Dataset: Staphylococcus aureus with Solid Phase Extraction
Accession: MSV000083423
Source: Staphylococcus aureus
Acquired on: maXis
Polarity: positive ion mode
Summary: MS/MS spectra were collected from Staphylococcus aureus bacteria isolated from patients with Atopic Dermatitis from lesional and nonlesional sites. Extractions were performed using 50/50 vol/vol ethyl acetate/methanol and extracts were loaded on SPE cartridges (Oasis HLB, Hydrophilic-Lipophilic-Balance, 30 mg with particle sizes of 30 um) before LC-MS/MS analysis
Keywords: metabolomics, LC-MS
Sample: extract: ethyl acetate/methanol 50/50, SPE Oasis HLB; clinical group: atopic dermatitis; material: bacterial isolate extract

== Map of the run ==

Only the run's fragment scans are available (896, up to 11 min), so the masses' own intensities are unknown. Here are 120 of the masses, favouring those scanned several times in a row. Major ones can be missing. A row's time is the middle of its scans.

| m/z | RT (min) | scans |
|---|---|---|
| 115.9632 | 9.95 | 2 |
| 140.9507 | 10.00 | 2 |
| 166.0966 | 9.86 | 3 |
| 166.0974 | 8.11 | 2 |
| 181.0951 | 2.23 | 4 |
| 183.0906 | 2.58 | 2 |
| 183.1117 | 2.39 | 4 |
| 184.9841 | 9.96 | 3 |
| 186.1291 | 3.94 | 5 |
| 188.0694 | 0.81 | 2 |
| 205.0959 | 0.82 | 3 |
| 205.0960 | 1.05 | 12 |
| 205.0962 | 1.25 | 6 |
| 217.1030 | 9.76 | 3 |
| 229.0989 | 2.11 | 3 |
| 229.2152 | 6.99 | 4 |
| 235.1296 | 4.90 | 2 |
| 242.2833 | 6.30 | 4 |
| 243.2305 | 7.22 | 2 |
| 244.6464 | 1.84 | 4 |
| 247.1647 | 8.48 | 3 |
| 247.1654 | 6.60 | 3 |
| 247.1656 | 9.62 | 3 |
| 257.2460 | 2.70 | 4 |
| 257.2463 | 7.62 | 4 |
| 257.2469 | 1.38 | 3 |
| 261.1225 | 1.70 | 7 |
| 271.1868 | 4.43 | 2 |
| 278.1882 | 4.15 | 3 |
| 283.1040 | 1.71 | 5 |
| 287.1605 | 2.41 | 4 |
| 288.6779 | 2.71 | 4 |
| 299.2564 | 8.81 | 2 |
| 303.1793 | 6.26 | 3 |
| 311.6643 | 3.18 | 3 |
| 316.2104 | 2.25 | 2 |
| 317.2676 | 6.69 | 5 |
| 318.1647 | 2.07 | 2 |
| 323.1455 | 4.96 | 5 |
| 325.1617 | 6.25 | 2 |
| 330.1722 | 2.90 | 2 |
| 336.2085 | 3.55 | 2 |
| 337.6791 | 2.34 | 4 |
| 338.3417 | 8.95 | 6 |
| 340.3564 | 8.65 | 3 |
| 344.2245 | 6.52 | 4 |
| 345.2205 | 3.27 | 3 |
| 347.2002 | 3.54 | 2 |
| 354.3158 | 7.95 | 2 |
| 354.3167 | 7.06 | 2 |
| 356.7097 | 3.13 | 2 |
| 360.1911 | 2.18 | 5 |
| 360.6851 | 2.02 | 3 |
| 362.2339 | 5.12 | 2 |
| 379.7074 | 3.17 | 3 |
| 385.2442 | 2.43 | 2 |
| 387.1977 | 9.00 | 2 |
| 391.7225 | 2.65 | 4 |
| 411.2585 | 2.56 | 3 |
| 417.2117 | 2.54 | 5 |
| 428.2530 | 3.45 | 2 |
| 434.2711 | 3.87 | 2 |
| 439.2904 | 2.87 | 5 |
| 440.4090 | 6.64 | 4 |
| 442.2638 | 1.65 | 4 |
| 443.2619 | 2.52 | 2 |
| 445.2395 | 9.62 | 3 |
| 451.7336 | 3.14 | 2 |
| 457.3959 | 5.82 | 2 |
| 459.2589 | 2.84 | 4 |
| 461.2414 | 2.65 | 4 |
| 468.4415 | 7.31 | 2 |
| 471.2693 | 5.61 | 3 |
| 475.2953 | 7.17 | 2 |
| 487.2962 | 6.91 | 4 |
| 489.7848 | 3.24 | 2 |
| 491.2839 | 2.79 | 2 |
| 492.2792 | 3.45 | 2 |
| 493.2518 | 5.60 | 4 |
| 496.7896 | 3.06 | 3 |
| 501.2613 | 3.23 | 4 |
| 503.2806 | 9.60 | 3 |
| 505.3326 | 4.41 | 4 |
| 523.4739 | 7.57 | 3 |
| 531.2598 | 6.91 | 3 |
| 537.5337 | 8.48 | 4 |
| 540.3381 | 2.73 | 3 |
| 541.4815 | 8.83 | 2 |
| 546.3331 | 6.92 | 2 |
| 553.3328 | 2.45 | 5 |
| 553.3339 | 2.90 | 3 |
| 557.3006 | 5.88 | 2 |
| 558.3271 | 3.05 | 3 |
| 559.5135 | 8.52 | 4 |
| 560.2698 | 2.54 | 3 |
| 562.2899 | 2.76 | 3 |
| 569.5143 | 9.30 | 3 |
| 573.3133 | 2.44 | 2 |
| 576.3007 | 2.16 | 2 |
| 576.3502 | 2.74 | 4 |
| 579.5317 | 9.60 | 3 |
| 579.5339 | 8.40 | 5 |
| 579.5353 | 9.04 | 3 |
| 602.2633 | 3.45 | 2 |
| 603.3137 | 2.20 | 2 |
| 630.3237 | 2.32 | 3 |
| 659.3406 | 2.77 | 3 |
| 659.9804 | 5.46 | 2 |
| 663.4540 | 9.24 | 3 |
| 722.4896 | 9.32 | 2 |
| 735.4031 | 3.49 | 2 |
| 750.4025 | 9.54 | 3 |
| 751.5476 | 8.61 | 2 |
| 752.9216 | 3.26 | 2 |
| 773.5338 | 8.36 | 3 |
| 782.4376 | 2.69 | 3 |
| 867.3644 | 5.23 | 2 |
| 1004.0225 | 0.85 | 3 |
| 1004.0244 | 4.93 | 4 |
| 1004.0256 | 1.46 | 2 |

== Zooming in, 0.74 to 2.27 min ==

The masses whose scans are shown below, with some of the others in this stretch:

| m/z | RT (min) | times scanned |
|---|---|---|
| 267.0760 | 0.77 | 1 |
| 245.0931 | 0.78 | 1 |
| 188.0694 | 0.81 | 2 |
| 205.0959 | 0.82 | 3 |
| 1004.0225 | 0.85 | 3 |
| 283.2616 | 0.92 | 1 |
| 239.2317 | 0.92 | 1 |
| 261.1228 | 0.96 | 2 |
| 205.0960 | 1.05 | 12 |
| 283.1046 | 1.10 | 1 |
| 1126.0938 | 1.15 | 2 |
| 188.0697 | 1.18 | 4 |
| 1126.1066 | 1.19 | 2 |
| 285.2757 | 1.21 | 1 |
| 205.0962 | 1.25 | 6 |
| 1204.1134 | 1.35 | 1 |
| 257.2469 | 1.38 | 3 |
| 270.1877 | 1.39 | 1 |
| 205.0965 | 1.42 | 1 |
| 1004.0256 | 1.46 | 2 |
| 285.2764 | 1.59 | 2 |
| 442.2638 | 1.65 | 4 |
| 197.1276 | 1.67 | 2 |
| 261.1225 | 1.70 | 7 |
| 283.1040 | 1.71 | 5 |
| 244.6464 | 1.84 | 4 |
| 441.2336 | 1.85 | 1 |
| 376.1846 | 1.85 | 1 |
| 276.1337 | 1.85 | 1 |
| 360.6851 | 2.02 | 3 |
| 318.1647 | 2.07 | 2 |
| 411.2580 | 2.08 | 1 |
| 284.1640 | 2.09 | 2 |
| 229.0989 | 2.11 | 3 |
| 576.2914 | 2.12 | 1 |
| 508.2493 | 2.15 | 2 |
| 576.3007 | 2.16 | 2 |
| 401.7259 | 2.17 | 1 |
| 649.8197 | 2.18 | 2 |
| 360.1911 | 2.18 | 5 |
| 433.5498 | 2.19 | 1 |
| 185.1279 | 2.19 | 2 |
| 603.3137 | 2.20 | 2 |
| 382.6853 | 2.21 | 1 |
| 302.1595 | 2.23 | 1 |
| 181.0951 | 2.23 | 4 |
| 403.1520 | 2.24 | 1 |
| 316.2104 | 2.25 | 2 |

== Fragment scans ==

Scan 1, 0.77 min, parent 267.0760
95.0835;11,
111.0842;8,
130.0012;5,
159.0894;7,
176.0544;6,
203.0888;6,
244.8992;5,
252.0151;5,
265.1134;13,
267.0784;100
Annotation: C10H16N2NaO3S+; most likely C10H16N2O3S as [M+Na]+. No structure assigned. Another ion of the same compound would help confirm this. Estimated probability 0.90.

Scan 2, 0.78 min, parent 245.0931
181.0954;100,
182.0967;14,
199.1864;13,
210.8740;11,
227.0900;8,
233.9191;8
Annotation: Appears at about the same time as scan 1, and together they fit one molecule, C10H16N2O3S, as [M+Na]+ there and [M+H]+ here. So this ion is probably C10H17N2O3S+.
Candidates for C10H16N2O3S [M+H]+, with the chance of each: Cyclo(L-Pro-OMet), C[S+]([O-])CCC1NC(=O)C2CCCN2C1=O: 0.23; none of these: 0.77
Annotated peaks: 181.0954 = C9H13N2O2+ (CH4OS lost)

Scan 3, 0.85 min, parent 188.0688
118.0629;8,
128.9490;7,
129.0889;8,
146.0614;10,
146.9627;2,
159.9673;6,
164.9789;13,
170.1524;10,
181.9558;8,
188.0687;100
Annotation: Composition C11H10NO2+; not identified further. A better scan would help confirm this.

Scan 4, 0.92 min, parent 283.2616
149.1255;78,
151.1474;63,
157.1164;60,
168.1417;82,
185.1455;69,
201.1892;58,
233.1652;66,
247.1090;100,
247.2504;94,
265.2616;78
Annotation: Best ion formula, uncertain: C18H35O2+. A better scan would help confirm this. Much of the strong signal is not assigned to this ion.

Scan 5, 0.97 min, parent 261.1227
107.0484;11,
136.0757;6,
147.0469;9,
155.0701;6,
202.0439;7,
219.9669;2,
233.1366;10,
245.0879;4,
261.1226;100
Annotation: Tentatively cyclo(tyrosyl-prolyl), O=C1NC(Cc2ccc(O)cc2)C(=O)N2CCCC12 or a related isomer (C14H16N2O3, [M+H]+).

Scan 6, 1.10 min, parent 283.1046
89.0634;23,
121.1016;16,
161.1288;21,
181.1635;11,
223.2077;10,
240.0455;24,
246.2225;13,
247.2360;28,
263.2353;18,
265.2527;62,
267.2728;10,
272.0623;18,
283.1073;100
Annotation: Composition C14H16N2NaO3+; not identified further. Another ion of the same compound would help confirm this. Much of the strong signal is not assigned to this ion.

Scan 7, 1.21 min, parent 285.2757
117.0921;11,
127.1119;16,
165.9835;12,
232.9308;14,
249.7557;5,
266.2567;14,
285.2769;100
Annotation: Best ion formula, uncertain: C18H37O2+. A better scan would help confirm this. Estimated probability 0.65.
Candidates for C18H36O2 [M+H]+, with the chance of each: octyl decanoate, CCCCCCCCCC(=O)OCCCCCCCC: 0.22; 6-methylheptyl decanoate, CCCCCCCCCC(=O)OCCCCCC(C)C: 0.05; 2-ethylhexyl decanoate, CCCCCCCCCC(=O)OCC(CC)CCCC: 0.04; none of these: 0.69
Annotated peaks: 285.2769 = C18H37O2+ (precursor); 127.1119 = C8H15O+; 117.0921 = C6H13O2+

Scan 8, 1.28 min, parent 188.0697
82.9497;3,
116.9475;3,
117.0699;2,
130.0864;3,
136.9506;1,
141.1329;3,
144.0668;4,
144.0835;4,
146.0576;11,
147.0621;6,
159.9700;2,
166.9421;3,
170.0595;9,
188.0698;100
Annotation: Composition C11H10NO2+; not identified further.

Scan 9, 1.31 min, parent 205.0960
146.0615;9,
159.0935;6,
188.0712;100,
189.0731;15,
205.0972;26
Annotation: [M+H]+ of C11H12N2O2, probably Tryptophan, NC(Cc1c[nH]c2ccccc12)C(=O)O. A better scan would help confirm this. Estimated probability 0.71.
Candidates for C11H12N2O2 [M+H]+, with the chance of each: Tryptophan, NC(Cc1c[nH]c2ccccc12)C(=O)O: 0.71; none of these: 0.29
Annotated peaks: 205.0972 = C11H13N2O2+ (precursor); 188.0712 = C11H10NO2+ (NH3 lost)

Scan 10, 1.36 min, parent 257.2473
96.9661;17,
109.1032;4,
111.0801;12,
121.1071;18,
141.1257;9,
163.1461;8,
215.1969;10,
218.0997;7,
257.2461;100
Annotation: Best ion formula, uncertain: C16H33O2+. A better scan would help confirm this.

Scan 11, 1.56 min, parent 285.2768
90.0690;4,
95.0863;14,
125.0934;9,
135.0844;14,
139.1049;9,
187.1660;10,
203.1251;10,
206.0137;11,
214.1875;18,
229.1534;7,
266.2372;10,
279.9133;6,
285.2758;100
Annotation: Best ion formula, uncertain: C18H37O2+. A better scan would help confirm this.

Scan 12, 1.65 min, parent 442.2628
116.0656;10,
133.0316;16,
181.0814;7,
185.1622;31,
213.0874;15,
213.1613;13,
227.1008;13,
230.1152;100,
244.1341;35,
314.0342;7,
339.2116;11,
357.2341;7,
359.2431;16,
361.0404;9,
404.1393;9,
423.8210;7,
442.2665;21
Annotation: C20H36N5O6+; most likely C20H35N5O6 as [M+H]+. No structure assigned. A better scan would help confirm this. Estimated probability 0.72.
Candidates for C20H35N5O6 [M+H]+, with the chance of each: CCC(C)C(N)C(=O)NC(C(=O)N1CCCC1C(=O)NC(CC(N)=O)C(=O)O)C(C)C (in silico): 0.08; CC(C)CC(N)C(=O)NC(C(=O)N1CCCC1C(=O)NC(CC(N)=O)C(=O)O)C(C)C (in silico): 0.04; none of these: 0.88
Annotated peaks: 442.2665 = C20H36N5O6+ (precursor); 357.2341 = C18H33N2O5+ (C2H3N3O lost); 227.1008 = C10H15N2O4+; 213.0874 = C9H13N2O4+; 181.0814 = C5H13N2O5+

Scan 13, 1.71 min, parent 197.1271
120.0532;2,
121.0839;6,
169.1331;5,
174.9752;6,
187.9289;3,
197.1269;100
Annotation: Composition C10H17N2O2+; not identified further. A better scan would help confirm this.

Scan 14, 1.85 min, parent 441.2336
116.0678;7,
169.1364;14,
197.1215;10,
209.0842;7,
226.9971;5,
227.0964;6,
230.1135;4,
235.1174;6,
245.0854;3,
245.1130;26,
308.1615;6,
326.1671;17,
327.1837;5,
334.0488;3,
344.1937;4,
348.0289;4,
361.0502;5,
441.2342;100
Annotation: C20H33N4O7+; most likely C20H32N4O7 as [M+H]+. No structure assigned. A better scan would help confirm this. Estimated probability 0.92.
Annotated peaks: 441.2342 = C20H33N4O7+ (precursor); 344.1937 = C19H26N3O3+; 326.1671 = C15H24N3O5+; 308.1615 = C15H22N3O4+; 245.1130 = C10H17N2O5+; 245.0854 = C8H13N4O5+; 230.1135 = C9H16N3O4+; 227.0964 = C5H15N4O6+; 197.1215 = C5H17N4O4+

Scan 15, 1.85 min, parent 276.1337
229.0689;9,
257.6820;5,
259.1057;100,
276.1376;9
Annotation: Tentatively Cyclo(S-Phe-S-Gln), NC(=O)CCC1NC(=O)C(Cc2ccccc2)NC1=O or a related isomer (C14H17N3O3, [M+H]+). Estimated probability 0.59. Likely class: Carboxylic acids and derivatives. A better scan would help confirm this.
Annotated peaks: 259.1057 = C14H15N2O3+ (NH3 lost)

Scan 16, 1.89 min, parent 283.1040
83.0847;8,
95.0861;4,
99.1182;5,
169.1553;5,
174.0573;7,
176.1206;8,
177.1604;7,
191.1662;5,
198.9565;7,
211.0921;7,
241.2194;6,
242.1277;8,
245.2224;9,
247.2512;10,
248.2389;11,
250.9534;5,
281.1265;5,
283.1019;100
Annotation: Composition C14H16N2NaO3+; not identified further. Another ion of the same compound would help confirm this.

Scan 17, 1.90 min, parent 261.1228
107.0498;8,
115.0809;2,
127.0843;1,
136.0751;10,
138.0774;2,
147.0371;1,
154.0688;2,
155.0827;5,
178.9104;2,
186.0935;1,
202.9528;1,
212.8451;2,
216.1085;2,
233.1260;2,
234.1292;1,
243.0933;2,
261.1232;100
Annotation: cyclo(tyrosyl-prolyl), O=C1NC(Cc2ccc(O)cc2)C(=O)N2CCCC12 or a close isomer (C14H16N2O3, [M+H]+). Estimated probability 0.93.
Candidates for C14H16N2O3 [M+H]+, with the chance of each: cyclo(tyrosyl-prolyl), O=C1NC(Cc2ccc(O)cc2)C(=O)N2CCCC12: 0.43; none of these: 0.57
Annotated peaks: 261.1232 = C14H17N2O3+ (precursor); 233.1260 = C13H17N2O2+ (CO lost); 155.0827 = C7H11N2O2+; 136.0751 = C8H10NO+; 127.0843 = C6H11N2O+; 107.0498 = C7H7O+

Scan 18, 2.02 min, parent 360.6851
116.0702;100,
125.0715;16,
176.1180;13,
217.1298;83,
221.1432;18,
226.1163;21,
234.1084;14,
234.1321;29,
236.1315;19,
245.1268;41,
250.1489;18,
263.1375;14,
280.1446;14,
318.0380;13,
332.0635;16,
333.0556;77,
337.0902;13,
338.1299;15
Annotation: Fragments with one fitting formula: 116.0702 C5H10NO2+.

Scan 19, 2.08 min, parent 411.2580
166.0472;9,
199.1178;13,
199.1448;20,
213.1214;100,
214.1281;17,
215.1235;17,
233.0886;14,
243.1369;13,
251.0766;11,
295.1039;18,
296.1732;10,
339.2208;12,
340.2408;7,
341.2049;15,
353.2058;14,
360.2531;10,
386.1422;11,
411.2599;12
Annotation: Likely CC(C)C(N)C(=O)NC(C(=O)N1CCCC1C(=O)N1CCCC1C(=O)O)C(C)C or a close isomer (C20H34N4O5, [M+H]+). Estimated probability 0.73. Likely class: Polypeptides. A better scan would help confirm this.
Annotated peaks: 411.2599 = C20H35N4O5+ (precursor); 353.2058 = C18H29N2O5+ (C2H6N2 lost); 341.2049 = C17H29N2O5+ (C3H6N2 lost); 296.1732 = C18H22N3O+; 233.0886 = C7H13N4O5+; 213.1214 = C10H17N2O3+; 199.1448 = C10H19N2O2+; 199.1178 = C8H15N4O2+

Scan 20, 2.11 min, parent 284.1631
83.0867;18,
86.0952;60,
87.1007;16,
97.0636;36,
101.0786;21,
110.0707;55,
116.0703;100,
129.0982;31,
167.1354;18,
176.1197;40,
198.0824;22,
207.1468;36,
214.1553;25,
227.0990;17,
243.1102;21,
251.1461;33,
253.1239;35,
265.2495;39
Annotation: Best ion formula, uncertain: C18H22NO2+. Much of the strong signal is not assigned to this ion.

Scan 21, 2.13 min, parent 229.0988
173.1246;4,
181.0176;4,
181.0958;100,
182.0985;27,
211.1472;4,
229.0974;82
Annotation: Tentatively cyclo(methionylpropyl), CSCCC1NC(=O)C2CCCN2C1=O or a related isomer (C10H16N2O2S, [M+H]+). A better scan would help confirm this. Estimated probability 0.58.
Annotated peaks: 229.0974 = C10H17N2O2S+ (precursor); 181.0958 = C9H13N2O2+ (CH4S lost)

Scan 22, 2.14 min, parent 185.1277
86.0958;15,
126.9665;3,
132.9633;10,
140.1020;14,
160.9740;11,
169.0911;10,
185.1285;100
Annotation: Best ion formula, uncertain: C9H17N2O2+.

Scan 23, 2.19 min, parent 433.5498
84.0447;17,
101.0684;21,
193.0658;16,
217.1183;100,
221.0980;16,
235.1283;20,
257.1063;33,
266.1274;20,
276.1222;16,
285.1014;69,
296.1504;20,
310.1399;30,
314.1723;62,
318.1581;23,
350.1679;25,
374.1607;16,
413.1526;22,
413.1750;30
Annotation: Fragments with one fitting formula: 84.0447 C4H6NO+. Possible markers: 84.0447 (glutamate or glutamine fragment).

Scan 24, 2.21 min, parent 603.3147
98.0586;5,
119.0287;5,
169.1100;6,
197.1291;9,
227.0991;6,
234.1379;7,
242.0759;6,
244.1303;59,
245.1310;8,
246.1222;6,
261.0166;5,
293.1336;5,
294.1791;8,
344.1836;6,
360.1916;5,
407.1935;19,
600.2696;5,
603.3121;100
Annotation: Best ion formula, uncertain: C29H43N6O8+. Estimated probability 0.65.
Candidates for C29H42N6O8 [M+H]+, with the chance of each: CC(C)C(N)C(=O)N1CCCC1C(=O)NC(Cc1ccc(O)cc1)C(=O)N1CCCC1C(=O)NC(CCC(N)=O)C(=O)O: 0.38; none of these: 0.62
Annotated peaks: 603.3121 = C29H43N6O8+ (precursor); 246.1222 = C13H16N3O2+; 242.0759 = C9H12N3O5+; 197.1291 = C10H17N2O2+; 98.0586 = C5H8NO+

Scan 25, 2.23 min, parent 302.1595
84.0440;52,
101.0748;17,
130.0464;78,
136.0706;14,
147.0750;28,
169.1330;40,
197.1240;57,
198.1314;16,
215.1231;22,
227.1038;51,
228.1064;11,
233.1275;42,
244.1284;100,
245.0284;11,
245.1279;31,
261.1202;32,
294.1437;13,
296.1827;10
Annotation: Best ion formula, uncertain: C14H24NO6+. A better scan would help confirm this.

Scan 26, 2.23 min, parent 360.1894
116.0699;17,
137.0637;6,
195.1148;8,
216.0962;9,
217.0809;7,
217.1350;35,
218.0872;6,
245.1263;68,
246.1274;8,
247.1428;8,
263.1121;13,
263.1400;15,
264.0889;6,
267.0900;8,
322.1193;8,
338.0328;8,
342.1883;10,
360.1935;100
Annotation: Tentatively Pro-Phe-Pro, O=C(NC(Cc1ccccc1)C(=O)N1CCCC1C(=O)O)C1CCCN1 or a related isomer (C19H25N3O4, [M+H]+). Estimated probability 0.65. Likely class: Polypeptides. A better scan would help confirm this.
Annotated peaks: 360.1935 = C19H26N3O4+ (precursor); 263.1400 = C14H19N2O3+ (C5H7NO lost); 247.1428 = C14H19N2O2+; 245.1263 = C14H17N2O2+; 217.1350 = C13H17N2O+; 216.0962 = C8H14N3O4+; 195.1148 = C15H15+; 116.0699 = C5H10NO2+

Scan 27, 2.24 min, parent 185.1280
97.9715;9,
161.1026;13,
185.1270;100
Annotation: Best ion formula, uncertain: C9H17N2O2+. A better scan would help confirm this.

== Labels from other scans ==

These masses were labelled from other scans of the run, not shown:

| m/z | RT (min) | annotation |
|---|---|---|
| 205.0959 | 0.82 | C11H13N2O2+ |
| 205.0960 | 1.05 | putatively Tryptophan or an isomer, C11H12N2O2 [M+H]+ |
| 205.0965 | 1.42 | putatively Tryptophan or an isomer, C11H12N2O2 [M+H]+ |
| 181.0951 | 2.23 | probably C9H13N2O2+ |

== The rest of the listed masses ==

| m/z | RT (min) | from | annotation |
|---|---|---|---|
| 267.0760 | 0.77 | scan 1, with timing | probably [M+Na]+ of the molecule that gives 245.0931 (C10H16N2O3S) |
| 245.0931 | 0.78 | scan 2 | probably C10H16N2O3S [M+H]+ |
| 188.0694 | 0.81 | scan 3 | probably C11H10NO2+ |
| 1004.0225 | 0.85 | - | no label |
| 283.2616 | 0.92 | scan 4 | tentatively C18H35O2+ (the spectrum may be mixed) |
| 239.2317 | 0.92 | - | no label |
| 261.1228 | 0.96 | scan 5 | tentatively cyclo(tyrosyl-prolyl) or an isomer, C14H16N2O3 [M+H]+ |
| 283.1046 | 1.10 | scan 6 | probably C14H16N2NaO3+ (the spectrum may be mixed) |
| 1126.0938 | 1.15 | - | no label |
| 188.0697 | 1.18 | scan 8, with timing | probably [M+H-NH3]+ of the molecule that gives 205.0962 (likely Tryptophan) |
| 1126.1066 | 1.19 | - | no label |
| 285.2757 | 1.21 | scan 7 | tentatively C18H37O2+ |
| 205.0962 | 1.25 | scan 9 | likely Tryptophan, C11H12N2O2 [M+H]+ |
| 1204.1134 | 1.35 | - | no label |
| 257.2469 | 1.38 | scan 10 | tentatively C16H33O2+ |
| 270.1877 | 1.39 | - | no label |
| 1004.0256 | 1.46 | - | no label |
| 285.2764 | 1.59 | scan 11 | tentatively C18H37O2+ |
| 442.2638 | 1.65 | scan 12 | probably C20H35N5O6 [M+H]+ |
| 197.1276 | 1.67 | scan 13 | probably C10H17N2O2+ |
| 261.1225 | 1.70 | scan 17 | cyclo(tyrosyl-prolyl) or an isomer, C14H16N2O3 [M+H]+ |
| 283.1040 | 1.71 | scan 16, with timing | probably [M+Na]+ of the molecule that gives 261.1225 (cyclo(tyrosyl-prolyl) or an isomer) |
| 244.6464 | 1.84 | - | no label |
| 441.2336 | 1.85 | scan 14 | probably C20H32N4O7 [M+H]+ |
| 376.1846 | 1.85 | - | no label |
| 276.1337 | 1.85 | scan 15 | tentatively Cyclo(S-Phe-S-Gln) or an isomer, C14H17N3O3 [M+H]+ |
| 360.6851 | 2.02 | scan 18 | no label |
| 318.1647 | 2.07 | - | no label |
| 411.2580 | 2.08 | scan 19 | likely CC(C)C(N)C(=O)NC(C(=O)N1CCCC1C(=O)N1CCCC1C(=O)O)C(C)C or an isomer, C20H34N4O5 [M+H]+ |
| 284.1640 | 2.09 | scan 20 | tentatively C18H22NO2+ (the spectrum may be mixed) |
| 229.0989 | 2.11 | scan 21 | tentatively cyclo(methionylpropyl) or an isomer, C10H16N2O2S [M+H]+ |
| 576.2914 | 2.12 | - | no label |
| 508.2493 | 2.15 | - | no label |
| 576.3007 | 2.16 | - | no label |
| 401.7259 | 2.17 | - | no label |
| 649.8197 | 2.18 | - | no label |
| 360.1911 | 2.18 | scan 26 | tentatively Pro-Phe-Pro or an isomer, C19H25N3O4 [M+H]+ |
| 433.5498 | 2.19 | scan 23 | no label |
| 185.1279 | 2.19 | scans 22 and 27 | tentatively C9H17N2O2+ |
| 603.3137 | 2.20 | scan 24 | tentatively C29H43N6O8+ |
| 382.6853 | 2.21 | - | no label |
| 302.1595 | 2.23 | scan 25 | tentatively C14H24NO6+ |
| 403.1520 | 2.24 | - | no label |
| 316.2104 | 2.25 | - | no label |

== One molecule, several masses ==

- At 0.78 min, 2 masses probably come from one molecule, C10H16N2O3S: 245.0931 [M+H]+ and 267.0760 [M+Na]+.
- At 1.25 min, 2 masses probably come from one molecule, likely Tryptophan (C11H12N2O2): 205.0962 [M+H]+ and 188.0697 [M+H-NH3]+.
- At 1.70 min, 2 masses probably come from one molecule, cyclo(tyrosyl-prolyl) or an isomer (C14H16N2O3): 261.1225 [M+H]+ and 283.1040 [M+Na]+.